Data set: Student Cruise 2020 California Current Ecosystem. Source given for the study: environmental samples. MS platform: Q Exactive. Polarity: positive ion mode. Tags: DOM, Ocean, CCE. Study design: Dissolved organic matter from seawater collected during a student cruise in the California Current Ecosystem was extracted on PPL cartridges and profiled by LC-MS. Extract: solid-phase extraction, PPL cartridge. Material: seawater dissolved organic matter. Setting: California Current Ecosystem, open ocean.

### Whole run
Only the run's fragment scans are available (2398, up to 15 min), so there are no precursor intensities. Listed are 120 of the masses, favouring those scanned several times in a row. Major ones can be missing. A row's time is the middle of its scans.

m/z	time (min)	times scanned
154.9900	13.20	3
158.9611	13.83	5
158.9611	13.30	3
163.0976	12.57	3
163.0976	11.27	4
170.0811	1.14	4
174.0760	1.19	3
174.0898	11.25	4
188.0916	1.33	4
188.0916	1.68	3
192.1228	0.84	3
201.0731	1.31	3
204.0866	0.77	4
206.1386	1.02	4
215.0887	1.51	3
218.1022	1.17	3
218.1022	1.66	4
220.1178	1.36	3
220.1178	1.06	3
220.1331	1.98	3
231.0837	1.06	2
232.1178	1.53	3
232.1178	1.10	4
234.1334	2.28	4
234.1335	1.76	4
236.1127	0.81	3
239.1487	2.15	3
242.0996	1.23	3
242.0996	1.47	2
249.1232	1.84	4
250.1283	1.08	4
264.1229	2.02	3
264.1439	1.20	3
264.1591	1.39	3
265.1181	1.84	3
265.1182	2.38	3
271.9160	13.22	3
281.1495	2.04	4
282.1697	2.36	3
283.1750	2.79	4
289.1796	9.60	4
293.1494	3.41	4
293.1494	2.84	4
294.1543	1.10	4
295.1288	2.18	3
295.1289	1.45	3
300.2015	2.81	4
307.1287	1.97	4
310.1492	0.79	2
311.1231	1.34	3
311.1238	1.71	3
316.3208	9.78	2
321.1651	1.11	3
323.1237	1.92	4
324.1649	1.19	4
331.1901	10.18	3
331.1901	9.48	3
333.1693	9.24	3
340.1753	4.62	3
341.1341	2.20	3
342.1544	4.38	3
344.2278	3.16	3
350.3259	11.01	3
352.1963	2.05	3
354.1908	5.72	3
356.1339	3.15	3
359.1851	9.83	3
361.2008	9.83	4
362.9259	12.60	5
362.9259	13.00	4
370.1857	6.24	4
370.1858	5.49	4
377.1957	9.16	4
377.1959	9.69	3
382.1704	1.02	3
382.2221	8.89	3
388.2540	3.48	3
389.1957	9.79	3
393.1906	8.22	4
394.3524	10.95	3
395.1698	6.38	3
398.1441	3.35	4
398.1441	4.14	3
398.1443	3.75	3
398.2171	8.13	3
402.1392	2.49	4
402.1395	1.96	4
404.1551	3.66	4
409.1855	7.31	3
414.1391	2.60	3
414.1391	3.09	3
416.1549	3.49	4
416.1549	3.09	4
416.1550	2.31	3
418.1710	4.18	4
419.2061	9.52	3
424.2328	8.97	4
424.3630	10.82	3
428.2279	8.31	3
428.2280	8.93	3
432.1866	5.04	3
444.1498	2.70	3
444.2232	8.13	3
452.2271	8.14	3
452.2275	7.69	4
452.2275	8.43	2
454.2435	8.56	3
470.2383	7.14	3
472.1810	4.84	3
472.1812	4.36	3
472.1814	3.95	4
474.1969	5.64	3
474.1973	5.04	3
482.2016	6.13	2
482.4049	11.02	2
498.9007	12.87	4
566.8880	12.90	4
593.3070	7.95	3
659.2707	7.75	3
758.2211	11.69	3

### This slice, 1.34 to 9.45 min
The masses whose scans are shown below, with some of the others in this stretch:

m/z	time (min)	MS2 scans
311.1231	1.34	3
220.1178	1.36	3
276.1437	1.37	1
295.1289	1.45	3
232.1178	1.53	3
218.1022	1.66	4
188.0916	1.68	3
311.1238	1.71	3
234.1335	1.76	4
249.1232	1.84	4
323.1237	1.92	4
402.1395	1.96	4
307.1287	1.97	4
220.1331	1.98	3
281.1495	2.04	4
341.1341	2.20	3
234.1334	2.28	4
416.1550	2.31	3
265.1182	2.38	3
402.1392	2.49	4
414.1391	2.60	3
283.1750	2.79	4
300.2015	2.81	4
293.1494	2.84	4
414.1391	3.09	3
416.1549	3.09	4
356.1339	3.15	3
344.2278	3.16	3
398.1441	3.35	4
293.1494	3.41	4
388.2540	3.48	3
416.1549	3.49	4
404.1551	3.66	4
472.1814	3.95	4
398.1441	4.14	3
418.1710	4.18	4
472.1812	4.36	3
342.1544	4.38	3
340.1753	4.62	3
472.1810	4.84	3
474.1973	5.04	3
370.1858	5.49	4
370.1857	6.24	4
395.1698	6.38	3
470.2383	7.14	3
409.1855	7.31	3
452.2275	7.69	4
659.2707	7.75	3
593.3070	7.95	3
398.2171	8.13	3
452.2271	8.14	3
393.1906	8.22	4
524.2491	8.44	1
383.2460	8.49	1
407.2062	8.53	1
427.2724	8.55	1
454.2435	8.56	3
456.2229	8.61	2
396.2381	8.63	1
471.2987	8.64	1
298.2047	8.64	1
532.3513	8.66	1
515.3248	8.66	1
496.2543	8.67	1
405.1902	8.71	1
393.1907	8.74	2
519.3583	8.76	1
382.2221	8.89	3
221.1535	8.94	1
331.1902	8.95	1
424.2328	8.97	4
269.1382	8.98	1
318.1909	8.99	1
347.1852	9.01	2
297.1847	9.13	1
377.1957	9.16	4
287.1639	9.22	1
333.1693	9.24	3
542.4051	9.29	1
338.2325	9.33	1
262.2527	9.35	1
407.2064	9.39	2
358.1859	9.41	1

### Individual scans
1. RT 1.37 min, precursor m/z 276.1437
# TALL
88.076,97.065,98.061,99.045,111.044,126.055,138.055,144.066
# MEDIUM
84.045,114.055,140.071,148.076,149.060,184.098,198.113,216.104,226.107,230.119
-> Peaks explained: 144.066 C6H10NO3+, 138.055 C7H8NO2+, 111.044 C6H7O2+, 99.045 C5H7O2+, 98.061 C5H8NO+, 88.076 C4H10NO+. Ion formula probably C12H22NO6+.
Structure candidates for C12H21NO6 [M+H]+, most likely first: CC(=O)NC1C(OC2CCC2)OC(CO)C(O)C1O, p=0.18 | COC1OC2COC(C)(C)OC2C(O)C1NC(C)=O, p=0.10 | COC1OC(CO)C2OC(C)(C)OC2C1NC(C)=O, p=0.08 | something else, p=0.64

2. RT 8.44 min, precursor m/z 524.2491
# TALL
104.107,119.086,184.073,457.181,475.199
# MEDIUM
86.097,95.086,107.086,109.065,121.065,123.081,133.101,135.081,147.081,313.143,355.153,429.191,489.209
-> Low-mass fragments fit 135.081 C9H11O+, 133.101 C10H13+, 119.086 C9H11+, 107.086 C8H11+, 104.107 C5H14NO+. Formula candidates: C26H38NO10+ 0.68.

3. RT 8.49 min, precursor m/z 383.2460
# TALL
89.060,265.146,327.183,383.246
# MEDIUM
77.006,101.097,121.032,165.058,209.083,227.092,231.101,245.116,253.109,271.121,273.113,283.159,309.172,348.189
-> Peaks explained: 327.183 C14H31O6S+, 121.032 C4H9O2S+, 89.060 C4H9O2+. Ion formula probably C18H39O6S+.

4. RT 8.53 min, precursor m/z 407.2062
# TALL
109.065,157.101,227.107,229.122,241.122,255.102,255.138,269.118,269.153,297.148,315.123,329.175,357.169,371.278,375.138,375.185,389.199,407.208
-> Fragment formulas: 329.175 C20H25O4+, 227.107 C15H15O2+. C22H31O7+; most likely C22H30O7 as [M+H]+. No structure assigned.

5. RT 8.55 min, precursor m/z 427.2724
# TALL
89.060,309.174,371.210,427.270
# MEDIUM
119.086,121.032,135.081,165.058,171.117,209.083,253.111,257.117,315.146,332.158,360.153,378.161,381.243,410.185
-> Low-mass fragments fit 171.117 C13H15+, 135.081 C9H11O+, 119.086 C9H11+, 89.060 C4H9O2+.

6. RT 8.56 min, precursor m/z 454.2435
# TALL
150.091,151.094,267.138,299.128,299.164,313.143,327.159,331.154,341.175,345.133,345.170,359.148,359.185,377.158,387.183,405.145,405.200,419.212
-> Fragments: 387.183 C22H27O6+, 359.185 C21H27O5+, 150.091 C9H12NO+. Ion formula C23H36NO8+; adduct and structure open.

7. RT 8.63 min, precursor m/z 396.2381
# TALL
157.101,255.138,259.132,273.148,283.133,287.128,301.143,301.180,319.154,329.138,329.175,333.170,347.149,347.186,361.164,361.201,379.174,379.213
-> Mass differences fit NH3 to 379.213. Assigned ions: 361.201 C21H29O5+, 347.186 C20H27O5+, 333.170 C19H25O5+, 301.143 C18H21O4+. C21H34NO6+; most likely C21H30O6 as [M+NH4]+. No structure assigned.

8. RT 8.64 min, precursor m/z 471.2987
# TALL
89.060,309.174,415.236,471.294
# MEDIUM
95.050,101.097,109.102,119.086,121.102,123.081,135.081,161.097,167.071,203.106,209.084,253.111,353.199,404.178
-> Low-mass fragments fit 123.081 C8H11O+, 119.086 C9H11+, 109.102 C8H13+, 95.050 C6H7O+, 89.060 C4H9O2+.

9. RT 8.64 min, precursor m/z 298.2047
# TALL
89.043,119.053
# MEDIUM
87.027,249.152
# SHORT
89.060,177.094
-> Assigned ions: 119.053 C5H11OS+, 89.043 C4H9S+. Ion formula probably C13H32NO4S+.

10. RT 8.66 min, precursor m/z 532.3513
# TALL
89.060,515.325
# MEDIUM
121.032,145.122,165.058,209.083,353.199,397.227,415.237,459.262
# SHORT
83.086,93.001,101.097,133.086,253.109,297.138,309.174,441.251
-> Ion formula probably C24H54NO9S+.

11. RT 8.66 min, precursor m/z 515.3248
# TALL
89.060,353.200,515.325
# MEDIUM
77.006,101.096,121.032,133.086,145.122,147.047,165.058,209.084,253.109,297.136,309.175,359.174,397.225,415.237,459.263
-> Mass differences fit C4H8 to 459.263. Assigned product ions: 353.200 C16H33O6S+, 89.060 C4H9O2+. Ion formula probably C24H51O9S+.

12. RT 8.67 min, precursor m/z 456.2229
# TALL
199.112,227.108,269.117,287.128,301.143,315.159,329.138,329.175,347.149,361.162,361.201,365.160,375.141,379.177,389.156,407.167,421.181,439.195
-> Mass differences fit C3H9NO2 to 365.160. Fragment formulas: 227.108 C15H15O2+, 199.112 C14H15O+. Ion formula C22H34NO9+; adduct and structure open.

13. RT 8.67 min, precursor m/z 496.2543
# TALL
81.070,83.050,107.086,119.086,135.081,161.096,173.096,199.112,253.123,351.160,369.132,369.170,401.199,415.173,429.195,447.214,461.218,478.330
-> Mass differences fit H2O + NH3 to 461.218. Assigned ions: 461.218 C25H33O8+, 369.170 C22H25O5+, 351.160 C22H23O4+, 253.123 C17H17O2+, 119.086 C9H11+, 107.086 C8H11+. Ion formula C25H38NO9+; adduct and structure open.

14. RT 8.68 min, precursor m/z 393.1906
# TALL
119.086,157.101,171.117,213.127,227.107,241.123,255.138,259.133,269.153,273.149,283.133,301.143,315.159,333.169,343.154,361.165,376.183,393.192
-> Mass differences fit C6H12O6 to 213.127. Assigned product ions: 361.165 C20H25O6+, 315.159 C19H23O4+, 255.138 C17H19O2+, 241.123 C16H17O2+. C21H29O7+; most likely C21H28O7 as [M+H]+. No structure assigned.

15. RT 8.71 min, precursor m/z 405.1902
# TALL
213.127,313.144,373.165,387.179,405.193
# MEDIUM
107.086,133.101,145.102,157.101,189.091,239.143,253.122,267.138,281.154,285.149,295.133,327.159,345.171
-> Mass differences fit CH4O to 373.165, C2H4O2 to 345.171. C22H29O7+; most likely C22H28O7 as [M+H]+. No structure assigned.
Structure candidates for C22H28O7 [M+H]+, most likely first: COC(=O)C1CC(OC)C(=O)C2C1(C)CCC1C(=O)OC(c3ccoc3)CC12C, p=0.19 | something else, p=0.81

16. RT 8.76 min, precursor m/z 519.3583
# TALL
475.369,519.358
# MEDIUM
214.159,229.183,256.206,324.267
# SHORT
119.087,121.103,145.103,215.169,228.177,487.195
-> Peaks explained: 475.369 C32H47N2O+, 256.206 C18H26N+, 214.159 C15H20N+. C33H47N2O3+; most likely C33H46N2O3 as [M+H]+. No structure assigned.

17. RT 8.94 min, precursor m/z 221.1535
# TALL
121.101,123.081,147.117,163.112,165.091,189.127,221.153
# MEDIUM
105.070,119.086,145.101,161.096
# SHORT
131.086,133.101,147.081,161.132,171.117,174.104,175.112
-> Fragments: 189.127 C13H17O+, 165.091 C10H13O2+, 163.112 C11H15O+, 147.117 C11H15+, 123.081 C8H11O+, 121.101 C9H13+. Ion formula C14H21O2+; adduct and structure open.

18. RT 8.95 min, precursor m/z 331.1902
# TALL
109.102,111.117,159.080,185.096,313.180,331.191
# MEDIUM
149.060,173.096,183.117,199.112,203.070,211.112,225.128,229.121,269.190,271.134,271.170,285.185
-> Fragments: 313.180 C20H25O3+, 271.134 C17H19O3+, 185.096 C13H13O+, 159.080 C11H11O+, 111.117 C8H15+, 109.102 C8H13+. Ion formula C20H27O4+; adduct and structure open.

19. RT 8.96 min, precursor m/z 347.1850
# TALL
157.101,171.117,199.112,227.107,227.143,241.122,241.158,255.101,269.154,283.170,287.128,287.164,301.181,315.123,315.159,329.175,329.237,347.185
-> Peaks explained: 329.175 C20H25O4+, 287.164 C18H23O3+. Ion formula C20H27O5+; adduct and structure open.

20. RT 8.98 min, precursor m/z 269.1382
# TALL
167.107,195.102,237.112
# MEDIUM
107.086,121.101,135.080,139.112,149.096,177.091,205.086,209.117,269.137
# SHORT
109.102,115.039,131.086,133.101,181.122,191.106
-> Peaks explained: 237.112 C13H17O4+, 195.102 C11H15O3+, 167.107 C10H15O2+, 107.086 C8H11+. Ion formula C14H21O5+; adduct and structure open.

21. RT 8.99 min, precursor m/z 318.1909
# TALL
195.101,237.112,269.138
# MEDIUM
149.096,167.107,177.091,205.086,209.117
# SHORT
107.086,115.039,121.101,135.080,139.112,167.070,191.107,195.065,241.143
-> Peaks explained: 269.138 C14H21O5+, 237.112 C13H17O4+. C15H28NO6+; most likely C15H24O6 as [M+NH4]+. No structure assigned.

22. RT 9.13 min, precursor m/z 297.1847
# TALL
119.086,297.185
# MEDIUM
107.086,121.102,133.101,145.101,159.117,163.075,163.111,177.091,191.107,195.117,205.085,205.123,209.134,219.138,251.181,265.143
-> Assigned ions: 251.181 C19H23+, 119.086 C9H11+. Ion formula C20H25O2+; adduct and structure open.

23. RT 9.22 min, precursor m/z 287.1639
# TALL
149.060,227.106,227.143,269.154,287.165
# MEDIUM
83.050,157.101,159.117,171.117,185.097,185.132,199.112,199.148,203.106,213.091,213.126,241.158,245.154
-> Assigned ions: 269.154 C18H21O2+, 241.158 C17H21O+, 227.106 C15H15O2+, 149.060 C9H9O2+. Ion formula C18H23O3+; adduct and structure open.

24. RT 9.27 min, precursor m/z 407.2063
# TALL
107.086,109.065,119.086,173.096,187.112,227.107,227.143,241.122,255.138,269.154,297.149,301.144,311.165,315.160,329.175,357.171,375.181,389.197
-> Fragments: 315.160 C19H23O4+, 297.149 C19H21O3+. Ion formula C22H31O7+; adduct and structure open.

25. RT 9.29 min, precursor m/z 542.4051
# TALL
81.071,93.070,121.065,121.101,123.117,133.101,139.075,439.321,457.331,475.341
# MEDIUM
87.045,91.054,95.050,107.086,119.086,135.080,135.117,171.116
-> Fragments: 439.321 C29H43O3+, 139.075 C8H11O2+, 123.117 C9H15+, 121.065 C8H9O+. C30H56NO7+; most likely C30H52O7 as [M+NH4]+. No structure assigned.

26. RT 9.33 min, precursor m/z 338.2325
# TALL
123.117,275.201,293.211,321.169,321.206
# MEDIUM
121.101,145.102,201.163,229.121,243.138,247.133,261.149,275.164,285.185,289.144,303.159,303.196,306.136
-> Peaks explained: 321.206 C19H29O4+, 275.201 C18H27O2+. C19H32NO4+; most likely C19H28O4 as [M+NH4]+. No structure assigned.

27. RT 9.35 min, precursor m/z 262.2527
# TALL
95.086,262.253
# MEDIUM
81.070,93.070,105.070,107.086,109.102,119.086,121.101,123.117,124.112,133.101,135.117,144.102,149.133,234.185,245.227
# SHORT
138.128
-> Fragments: 107.086 C8H11+, 95.086 C7H11+. Ion formula C18H32N+; adduct and structure open.

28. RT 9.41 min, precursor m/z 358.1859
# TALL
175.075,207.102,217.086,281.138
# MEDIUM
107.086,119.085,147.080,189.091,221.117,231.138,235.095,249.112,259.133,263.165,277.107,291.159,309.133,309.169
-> Fragments: 281.138 C15H21O5+, 277.107 C15H17O5+, 259.133 C16H19O3+, 207.102 C12H15O3+, 189.091 C12H13O2+, 175.075 C11H11O2+. C17H28NO7+; most likely C17H24O7 as [M+NH4]+. No structure assigned.

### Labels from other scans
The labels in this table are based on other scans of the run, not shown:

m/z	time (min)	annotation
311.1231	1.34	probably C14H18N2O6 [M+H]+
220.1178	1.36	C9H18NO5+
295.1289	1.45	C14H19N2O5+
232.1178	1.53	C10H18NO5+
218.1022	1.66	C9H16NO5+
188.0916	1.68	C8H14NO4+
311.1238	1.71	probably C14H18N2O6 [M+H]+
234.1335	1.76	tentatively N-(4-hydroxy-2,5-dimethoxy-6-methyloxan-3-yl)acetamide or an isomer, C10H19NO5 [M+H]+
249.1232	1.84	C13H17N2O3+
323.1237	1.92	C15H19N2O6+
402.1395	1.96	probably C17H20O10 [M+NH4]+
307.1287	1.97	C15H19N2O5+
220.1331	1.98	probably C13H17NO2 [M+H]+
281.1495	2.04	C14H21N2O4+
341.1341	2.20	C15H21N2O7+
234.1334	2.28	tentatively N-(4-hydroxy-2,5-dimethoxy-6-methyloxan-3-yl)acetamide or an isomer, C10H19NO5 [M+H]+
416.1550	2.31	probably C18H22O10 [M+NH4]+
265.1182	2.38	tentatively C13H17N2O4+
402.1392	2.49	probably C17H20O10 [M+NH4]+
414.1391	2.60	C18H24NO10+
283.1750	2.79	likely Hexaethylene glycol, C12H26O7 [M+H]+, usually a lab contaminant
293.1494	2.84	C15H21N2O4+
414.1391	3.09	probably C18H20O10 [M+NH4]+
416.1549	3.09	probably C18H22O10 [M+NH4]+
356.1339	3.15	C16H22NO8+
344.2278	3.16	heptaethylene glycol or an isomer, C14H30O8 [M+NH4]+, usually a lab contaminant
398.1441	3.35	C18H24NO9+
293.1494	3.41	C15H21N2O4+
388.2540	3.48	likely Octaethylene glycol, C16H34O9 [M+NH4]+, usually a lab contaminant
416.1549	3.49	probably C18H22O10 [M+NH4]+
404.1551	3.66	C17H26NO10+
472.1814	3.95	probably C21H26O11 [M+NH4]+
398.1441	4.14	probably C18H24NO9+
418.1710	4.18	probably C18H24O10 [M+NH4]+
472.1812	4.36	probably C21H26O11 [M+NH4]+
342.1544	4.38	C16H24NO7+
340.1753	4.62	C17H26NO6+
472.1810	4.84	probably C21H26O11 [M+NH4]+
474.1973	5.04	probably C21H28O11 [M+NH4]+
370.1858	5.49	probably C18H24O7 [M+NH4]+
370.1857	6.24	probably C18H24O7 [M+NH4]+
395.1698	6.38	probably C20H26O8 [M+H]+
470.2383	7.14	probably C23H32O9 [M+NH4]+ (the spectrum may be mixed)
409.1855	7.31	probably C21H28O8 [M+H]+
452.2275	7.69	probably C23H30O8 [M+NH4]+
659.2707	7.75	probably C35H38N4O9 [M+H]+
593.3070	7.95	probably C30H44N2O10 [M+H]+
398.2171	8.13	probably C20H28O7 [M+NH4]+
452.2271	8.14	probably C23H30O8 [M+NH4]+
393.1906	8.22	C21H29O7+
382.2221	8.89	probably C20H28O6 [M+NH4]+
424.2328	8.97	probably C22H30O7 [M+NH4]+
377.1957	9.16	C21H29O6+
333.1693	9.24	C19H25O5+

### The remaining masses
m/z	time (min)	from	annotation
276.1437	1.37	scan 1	tentatively C12H22NO6+
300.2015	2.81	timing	probably [M+NH4]+ of the molecule that gives 283.1750 (likely Hexaethylene glycol), usually a lab contaminant
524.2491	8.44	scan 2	unknown
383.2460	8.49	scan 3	tentatively C18H39O6S+
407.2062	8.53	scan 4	probably C22H30O7 [M+H]+
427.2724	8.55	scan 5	unknown
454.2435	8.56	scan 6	probably C23H36NO8+
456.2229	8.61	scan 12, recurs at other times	probably C22H34NO9+ (perhaps background, or a peak's tail)
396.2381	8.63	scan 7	probably C21H30O6 [M+NH4]+
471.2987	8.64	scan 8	unknown
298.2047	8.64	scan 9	tentatively C13H32NO4S+
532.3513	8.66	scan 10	tentatively C24H54NO9S+
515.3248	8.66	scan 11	tentatively C24H51O9S+
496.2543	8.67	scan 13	C25H38NO9+
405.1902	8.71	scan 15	probably C22H28O7 [M+H]+
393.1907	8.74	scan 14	probably C21H28O7 [M+H]+
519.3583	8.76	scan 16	probably C33H46N2O3 [M+H]+
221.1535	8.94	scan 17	C14H21O2+
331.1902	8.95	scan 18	C20H27O4+
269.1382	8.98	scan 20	C14H21O5+
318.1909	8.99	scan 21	probably C15H24O6 [M+NH4]+
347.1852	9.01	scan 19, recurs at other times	C20H27O5+ (perhaps background, or a peak's tail)
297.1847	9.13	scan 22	C20H25O2+
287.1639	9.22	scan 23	C18H23O3+
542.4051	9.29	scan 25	probably C30H52O7 [M+NH4]+
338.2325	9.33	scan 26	probably C19H28O4 [M+NH4]+
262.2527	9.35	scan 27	C18H32N+
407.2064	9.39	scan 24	C22H31O7+
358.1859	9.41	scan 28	probably C17H24O7 [M+NH4]+

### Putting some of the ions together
- At 2.79 min, 2 masses probably come from one molecule, likely Hexaethylene glycol (C12H26O7), usually a lab contaminant: 283.1750 [M+H]+ and 300.2015 [M+NH4]+.